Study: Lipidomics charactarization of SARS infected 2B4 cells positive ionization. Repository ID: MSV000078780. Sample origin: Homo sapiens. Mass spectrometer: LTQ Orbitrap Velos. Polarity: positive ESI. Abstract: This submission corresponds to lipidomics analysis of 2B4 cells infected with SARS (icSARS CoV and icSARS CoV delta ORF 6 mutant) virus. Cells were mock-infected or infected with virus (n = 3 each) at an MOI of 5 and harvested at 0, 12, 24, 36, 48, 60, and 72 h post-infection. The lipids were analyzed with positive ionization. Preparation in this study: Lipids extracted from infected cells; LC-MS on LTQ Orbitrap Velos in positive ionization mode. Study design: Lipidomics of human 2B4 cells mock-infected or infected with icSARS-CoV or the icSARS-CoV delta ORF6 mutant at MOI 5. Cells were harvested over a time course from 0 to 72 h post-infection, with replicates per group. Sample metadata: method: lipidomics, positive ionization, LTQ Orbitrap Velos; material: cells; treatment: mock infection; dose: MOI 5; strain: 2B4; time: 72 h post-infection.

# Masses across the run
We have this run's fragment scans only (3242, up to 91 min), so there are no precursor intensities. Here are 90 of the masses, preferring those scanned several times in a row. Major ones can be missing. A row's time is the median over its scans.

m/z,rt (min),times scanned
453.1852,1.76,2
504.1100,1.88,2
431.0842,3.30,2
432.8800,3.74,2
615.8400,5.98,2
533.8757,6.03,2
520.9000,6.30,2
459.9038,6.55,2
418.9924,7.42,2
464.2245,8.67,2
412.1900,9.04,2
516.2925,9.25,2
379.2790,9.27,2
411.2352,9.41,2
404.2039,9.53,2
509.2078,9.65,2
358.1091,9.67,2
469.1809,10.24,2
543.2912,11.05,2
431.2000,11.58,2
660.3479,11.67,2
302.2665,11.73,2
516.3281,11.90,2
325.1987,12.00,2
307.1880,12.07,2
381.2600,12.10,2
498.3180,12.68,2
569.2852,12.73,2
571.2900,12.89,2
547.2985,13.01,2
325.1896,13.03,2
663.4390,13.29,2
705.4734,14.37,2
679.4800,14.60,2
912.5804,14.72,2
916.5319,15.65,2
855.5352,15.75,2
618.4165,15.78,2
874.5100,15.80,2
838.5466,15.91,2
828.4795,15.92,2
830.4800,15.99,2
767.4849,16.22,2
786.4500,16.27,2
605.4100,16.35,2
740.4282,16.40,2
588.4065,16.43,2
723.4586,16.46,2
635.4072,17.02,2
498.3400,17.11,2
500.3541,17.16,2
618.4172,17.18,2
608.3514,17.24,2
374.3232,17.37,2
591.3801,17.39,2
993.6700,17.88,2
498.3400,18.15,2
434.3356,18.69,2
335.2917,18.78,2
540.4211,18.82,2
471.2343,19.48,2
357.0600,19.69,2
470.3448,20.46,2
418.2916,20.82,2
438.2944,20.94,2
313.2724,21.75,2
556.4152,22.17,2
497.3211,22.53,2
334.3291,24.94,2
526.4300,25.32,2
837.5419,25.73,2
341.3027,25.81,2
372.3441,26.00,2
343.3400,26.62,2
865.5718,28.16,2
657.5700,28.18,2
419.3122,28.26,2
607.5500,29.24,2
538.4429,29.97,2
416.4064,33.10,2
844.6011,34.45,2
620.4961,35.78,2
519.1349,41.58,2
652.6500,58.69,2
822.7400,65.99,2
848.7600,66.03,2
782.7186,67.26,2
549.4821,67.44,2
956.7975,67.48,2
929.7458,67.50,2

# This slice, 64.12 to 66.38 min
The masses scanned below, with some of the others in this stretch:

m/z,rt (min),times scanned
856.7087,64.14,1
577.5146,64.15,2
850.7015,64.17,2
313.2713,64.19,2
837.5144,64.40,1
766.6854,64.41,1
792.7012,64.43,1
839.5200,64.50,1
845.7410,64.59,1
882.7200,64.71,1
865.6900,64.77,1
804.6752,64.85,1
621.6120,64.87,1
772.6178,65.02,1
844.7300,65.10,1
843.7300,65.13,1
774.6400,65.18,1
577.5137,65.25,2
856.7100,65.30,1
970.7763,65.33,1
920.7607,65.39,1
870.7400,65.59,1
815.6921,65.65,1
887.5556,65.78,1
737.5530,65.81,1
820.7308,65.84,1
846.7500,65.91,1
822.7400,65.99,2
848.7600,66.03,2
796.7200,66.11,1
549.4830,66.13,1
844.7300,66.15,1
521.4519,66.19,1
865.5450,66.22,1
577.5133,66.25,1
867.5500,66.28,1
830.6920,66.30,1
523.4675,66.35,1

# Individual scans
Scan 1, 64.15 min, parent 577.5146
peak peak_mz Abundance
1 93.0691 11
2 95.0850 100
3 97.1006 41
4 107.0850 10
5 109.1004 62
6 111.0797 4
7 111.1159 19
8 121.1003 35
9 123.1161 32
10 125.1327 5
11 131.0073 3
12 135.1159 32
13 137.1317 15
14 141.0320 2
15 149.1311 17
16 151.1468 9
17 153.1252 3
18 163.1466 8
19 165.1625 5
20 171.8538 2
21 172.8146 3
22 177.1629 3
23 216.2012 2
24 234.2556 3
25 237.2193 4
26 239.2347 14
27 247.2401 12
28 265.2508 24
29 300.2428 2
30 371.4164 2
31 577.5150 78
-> The ion is C37H69O4+. (p = 1.00).
Peaks: 93.0691 C7H9+; 95.0850 C7H11+; 97.1006 C7H13+; 107.0850 C8H11+; 109.1004 C8H13+; 111.0797 C7H11O+; 111.1159 C8H15+; 121.1003 C9H13+; 123.1161 C9H15+; 135.1159 C10H15+; 137.1317 C10H17+; 149.1311 C11H17+; 151.1468 C11H19+; 163.1466 C12H19+; 165.1625 C12H21+; 239.2347 C16H31O+; 247.2401 C18H31+; 265.2508 C18H33O+; 577.5150 precursor

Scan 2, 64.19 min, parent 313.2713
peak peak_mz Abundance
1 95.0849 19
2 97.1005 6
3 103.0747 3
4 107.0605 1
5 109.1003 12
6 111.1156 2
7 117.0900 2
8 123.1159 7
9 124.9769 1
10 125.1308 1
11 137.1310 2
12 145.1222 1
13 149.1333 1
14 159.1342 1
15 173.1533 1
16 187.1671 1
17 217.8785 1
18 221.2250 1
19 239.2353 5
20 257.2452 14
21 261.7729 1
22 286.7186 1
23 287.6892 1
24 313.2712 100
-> Probably MG 16:0, C19H38O4, as [M+H-H2O]+. (p = 0.74).
Peaks: 95.0849 C7H11+; 97.1005 C7H13+; 103.0747 C5H11O2+; 109.1003 C8H13+; 111.1156 C8H15+; 117.0900 C6H13O2+; 123.1159 C9H15+; 125.1308 C9H17+; 137.1310 C10H17+; 145.1222 C8H17O2+; 173.1533 C10H21O2+; 187.1671 C11H23O2+; 221.2250 C16H29+ (C3H8O3 lost); 239.2353 C16H31O+ (C3H6O2 lost); 257.2452 C16H33O2+ (C3H4O lost); 313.2712 precursor

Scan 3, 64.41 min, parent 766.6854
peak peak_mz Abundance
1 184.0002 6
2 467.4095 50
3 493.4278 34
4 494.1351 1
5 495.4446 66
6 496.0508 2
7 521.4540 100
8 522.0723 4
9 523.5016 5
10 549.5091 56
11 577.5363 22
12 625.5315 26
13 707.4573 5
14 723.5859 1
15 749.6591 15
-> The ion is C47H92NO6+. (p = 1.00).
Peaks: 521.4540 C33H61O4+; 523.5016 C34H67O3+; 749.6591 C47H89O6+ (NH3 lost)

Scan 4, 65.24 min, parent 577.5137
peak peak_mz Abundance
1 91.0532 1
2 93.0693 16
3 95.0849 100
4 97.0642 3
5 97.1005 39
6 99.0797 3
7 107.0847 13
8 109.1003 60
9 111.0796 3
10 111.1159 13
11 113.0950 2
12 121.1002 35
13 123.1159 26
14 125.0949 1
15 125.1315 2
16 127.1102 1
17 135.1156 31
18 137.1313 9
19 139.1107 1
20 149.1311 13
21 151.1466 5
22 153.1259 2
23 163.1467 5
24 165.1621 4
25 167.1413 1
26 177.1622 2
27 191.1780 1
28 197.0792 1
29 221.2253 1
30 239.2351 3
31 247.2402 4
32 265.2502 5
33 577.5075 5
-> The ion is C37H69O4+. (p = 1.00).
Peaks: 93.0693 C7H9+; 95.0849 C7H11+; 97.1005 C7H13+; 107.0847 C8H11+; 109.1003 C8H13+; 111.1159 C8H15+; 121.1002 C9H13+; 123.1159 C9H15+; 135.1156 C10H15+; 137.1313 C10H17+; 149.1311 C11H17+; 151.1466 C11H19+; 163.1467 C12H19+; 165.1621 C12H21+; 247.2402 C18H31+; 265.2502 C18H33O+

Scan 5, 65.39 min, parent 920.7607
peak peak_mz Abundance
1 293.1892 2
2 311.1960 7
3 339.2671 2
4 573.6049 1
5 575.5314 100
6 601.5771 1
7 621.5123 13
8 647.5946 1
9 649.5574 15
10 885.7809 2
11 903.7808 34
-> The ion is C59H102NO6+. This scan alone may not settle the call.

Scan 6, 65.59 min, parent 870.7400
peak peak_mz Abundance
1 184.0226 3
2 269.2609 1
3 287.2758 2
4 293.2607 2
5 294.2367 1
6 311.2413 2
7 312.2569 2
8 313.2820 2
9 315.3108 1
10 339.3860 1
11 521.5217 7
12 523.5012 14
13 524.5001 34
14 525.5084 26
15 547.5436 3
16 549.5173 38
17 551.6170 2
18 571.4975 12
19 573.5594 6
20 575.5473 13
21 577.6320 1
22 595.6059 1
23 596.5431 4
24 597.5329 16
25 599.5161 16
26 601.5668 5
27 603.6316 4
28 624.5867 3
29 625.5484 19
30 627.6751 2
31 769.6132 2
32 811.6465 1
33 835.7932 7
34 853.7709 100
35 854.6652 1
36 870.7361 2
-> The ion is C55H98NO6+. The selected precursor is its M+2 isotope peak.

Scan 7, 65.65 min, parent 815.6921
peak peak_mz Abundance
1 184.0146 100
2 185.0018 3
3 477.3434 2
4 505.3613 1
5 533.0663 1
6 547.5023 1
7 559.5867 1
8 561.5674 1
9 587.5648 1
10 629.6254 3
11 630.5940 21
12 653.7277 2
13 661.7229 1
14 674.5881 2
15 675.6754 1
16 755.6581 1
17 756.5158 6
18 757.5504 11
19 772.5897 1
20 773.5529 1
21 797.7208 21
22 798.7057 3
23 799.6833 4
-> Best ion formula, uncertain: C47H96N2O6P+. This scan alone may not settle the call. (p = 0.77).
Peaks: 184.0146 C7H7NO3P+; 630.5940 C38H81NO3P+

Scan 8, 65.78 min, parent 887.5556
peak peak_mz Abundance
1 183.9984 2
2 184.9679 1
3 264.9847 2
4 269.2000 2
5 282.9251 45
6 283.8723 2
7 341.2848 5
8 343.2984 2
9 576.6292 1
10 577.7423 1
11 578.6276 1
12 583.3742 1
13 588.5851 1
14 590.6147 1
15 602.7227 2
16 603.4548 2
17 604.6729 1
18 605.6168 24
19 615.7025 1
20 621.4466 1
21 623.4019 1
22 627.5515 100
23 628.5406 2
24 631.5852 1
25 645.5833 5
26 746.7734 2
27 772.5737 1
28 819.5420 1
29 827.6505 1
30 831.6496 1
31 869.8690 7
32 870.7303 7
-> C45H85NaO13P+; most likely C45H85O13P as [M+Na]+. No structure assigned. (p = 0.93). Class: Glycerophospholipids. This scan alone may not settle the call.
Peaks: 605.6168 C41H81O2+; 627.5515 C38H75O6+

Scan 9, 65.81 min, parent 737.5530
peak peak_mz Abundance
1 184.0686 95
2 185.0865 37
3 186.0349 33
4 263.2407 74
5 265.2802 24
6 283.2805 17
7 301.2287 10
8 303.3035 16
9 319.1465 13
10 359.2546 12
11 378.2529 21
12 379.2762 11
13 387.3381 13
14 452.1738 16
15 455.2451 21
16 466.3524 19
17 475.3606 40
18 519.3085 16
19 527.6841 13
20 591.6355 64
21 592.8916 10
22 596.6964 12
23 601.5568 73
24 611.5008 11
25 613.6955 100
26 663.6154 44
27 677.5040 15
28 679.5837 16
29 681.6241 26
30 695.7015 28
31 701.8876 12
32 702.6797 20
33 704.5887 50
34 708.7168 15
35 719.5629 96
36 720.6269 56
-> Best ion formula, uncertain: C42H78N2O6P+. Some main peaks are unassigned, so the spectrum may be mixed.

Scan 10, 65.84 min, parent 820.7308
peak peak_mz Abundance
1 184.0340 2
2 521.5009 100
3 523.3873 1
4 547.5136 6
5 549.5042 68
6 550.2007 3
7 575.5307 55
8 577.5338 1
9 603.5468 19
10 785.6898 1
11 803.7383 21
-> The ion is C51H98NO6+. This scan alone may not settle the call.

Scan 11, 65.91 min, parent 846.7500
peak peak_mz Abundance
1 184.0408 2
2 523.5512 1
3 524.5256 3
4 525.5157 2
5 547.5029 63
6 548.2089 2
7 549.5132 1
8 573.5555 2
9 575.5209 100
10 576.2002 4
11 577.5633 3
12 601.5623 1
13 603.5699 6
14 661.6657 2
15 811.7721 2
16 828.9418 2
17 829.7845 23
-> Best ion formula, uncertain: C53H100NO6+.
Peaks: 547.5029 C36H67O3+; 575.5209 C34H71O6+; 603.5699 C40H75O3+

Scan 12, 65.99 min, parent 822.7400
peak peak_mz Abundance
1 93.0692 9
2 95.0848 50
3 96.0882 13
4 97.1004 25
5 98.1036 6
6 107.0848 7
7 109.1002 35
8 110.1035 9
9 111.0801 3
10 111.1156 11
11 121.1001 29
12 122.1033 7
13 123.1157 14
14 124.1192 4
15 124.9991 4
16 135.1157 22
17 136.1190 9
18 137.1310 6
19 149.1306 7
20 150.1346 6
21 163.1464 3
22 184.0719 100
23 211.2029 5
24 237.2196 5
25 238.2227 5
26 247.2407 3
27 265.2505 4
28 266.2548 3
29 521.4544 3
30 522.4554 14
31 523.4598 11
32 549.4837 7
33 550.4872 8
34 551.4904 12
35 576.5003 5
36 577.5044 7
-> Fragments with one fitting formula: 149.1306 C11H17+, 137.1310 C10H17+, 135.1157 C10H15+, 123.1157 C9H15+, 121.1001 C9H13+, 111.1156 C8H15+, 109.1002 C8H13+, 107.0848 C8H11+, 97.1004 C7H13+, 95.0848 C7H11+, 93.0692 C7H9+.

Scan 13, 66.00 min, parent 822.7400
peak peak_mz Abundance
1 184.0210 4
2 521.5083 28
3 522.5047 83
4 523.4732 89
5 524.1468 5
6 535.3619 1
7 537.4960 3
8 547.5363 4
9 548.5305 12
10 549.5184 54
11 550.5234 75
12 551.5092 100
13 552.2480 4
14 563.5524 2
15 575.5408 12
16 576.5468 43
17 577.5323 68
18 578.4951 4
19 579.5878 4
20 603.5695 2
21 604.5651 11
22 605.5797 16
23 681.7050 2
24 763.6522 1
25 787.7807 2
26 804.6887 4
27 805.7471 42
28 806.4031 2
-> Best ion formula, uncertain: C51H98NO6+. The selected precursor is its M+2 isotope peak.

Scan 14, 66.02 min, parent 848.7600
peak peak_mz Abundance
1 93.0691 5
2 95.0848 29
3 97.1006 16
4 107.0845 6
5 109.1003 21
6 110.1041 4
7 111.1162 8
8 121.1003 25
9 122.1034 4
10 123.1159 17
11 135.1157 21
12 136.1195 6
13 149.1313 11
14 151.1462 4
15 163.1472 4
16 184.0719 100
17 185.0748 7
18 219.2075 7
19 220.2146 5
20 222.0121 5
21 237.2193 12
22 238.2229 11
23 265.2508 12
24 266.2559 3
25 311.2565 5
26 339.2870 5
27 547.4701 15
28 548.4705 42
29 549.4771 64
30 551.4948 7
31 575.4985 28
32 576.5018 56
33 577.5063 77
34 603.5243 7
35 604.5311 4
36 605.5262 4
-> Lipid: TG 50:2 (C53H98O6, [M+NH4]+). Only the total of carbons and double bonds is known.
Peaks: 93.0691 C7H9+; 95.0848 C7H11+; 97.1006 C7H13+; 107.0845 C8H11+; 109.1003 C8H13+; 111.1162 C8H15+; 121.1003 C9H13+; 123.1159 C9H15+; 135.1157 C10H15+; 149.1313 C11H17+; 163.1472 C12H19+; 237.2193 C16H29O+; 265.2508 C18H33O+; 311.2565 C19H35O3+; 339.2870 C21H39O3+; 547.4701 C35H63O4+; 575.4985 C37H67O4+

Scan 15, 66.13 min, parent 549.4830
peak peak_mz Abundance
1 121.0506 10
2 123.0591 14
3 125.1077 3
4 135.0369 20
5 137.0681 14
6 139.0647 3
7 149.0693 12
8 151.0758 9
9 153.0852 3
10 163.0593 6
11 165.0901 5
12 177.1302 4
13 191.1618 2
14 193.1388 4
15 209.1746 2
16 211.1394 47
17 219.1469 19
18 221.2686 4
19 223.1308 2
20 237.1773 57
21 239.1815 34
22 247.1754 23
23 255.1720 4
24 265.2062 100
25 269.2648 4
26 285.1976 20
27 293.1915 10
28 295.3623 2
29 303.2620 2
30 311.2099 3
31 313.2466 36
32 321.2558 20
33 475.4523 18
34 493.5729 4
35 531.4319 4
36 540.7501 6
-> Best ion formula, uncertain: C35H65O4+. This scan alone may not settle the call.

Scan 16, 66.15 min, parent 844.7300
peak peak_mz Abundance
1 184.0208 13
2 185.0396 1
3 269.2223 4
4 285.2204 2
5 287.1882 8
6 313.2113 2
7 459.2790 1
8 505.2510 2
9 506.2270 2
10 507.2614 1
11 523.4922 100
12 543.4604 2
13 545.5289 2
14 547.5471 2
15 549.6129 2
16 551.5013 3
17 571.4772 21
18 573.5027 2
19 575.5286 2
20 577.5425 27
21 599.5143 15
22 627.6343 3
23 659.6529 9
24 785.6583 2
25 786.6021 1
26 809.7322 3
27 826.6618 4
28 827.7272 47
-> The ion is C53H98NO6+. This scan alone may not settle the call. (p = 0.97).
Peaks: 827.7272 C53H97NO5+•

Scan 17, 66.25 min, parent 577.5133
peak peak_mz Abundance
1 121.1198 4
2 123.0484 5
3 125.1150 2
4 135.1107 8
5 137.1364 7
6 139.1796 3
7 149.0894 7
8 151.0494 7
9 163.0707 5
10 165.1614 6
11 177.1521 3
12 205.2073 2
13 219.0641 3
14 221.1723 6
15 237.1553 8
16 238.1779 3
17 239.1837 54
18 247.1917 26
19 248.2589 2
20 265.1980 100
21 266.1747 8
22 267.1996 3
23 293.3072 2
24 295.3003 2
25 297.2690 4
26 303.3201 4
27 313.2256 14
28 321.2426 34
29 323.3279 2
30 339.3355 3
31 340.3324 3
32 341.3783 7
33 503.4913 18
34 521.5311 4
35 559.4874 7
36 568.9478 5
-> Best ion formula, uncertain: C37H69O4+. This scan alone may not settle the call.

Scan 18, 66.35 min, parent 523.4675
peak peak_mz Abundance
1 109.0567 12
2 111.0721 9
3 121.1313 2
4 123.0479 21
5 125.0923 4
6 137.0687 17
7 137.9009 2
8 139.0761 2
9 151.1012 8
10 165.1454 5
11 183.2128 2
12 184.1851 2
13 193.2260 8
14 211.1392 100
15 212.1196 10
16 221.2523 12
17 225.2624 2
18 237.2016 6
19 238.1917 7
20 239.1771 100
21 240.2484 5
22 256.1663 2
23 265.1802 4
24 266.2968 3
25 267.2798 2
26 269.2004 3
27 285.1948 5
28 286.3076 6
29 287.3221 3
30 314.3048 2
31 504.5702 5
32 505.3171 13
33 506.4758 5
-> The ion is C33H63O4+. This scan alone may not settle the call.

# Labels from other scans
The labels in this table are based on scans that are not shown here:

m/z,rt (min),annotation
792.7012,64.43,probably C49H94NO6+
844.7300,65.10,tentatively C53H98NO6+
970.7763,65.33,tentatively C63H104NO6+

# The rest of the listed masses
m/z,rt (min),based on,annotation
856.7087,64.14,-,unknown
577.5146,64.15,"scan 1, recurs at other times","C37H69O4+ (perhaps background, or a peak's tail)"
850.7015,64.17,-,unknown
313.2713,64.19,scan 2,"likely MG 16:0, C19H38O4 [M+H-H2O]+"
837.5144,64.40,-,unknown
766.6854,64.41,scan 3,C47H92NO6+
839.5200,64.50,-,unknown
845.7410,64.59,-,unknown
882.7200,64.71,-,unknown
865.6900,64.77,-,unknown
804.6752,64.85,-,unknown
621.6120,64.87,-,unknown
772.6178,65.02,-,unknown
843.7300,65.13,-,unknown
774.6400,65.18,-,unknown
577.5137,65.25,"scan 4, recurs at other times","C37H69O4+ (perhaps background, or a peak's tail)"
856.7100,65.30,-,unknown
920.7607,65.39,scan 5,probably C59H102NO6+
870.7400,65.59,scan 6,perhaps an isotope peak of C55H98NO6+
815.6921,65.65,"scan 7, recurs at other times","tentatively C47H96N2O6P+ (perhaps background, or a peak's tail)"
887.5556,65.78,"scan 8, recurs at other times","probably C45H85O13P [M+Na]+ (perhaps background, or a peak's tail)"
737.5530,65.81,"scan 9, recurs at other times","tentatively C42H78N2O6P+ (the spectrum may be mixed) (perhaps background, or a peak's tail)"
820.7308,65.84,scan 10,probably C51H98NO6+
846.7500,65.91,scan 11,tentatively C53H100NO6+
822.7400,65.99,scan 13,perhaps an isotope peak of C51H98NO6+
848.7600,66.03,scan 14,"TG 50:2, C53H98O6 [M+NH4]+"
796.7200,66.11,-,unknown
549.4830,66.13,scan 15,tentatively C35H65O4+
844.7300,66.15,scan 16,probably C53H98NO6+
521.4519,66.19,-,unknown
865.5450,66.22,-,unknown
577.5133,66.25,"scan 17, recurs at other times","tentatively C37H69O4+ (perhaps background, or a peak's tail)"
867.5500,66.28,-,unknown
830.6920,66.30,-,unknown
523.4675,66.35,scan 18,probably C33H63O4+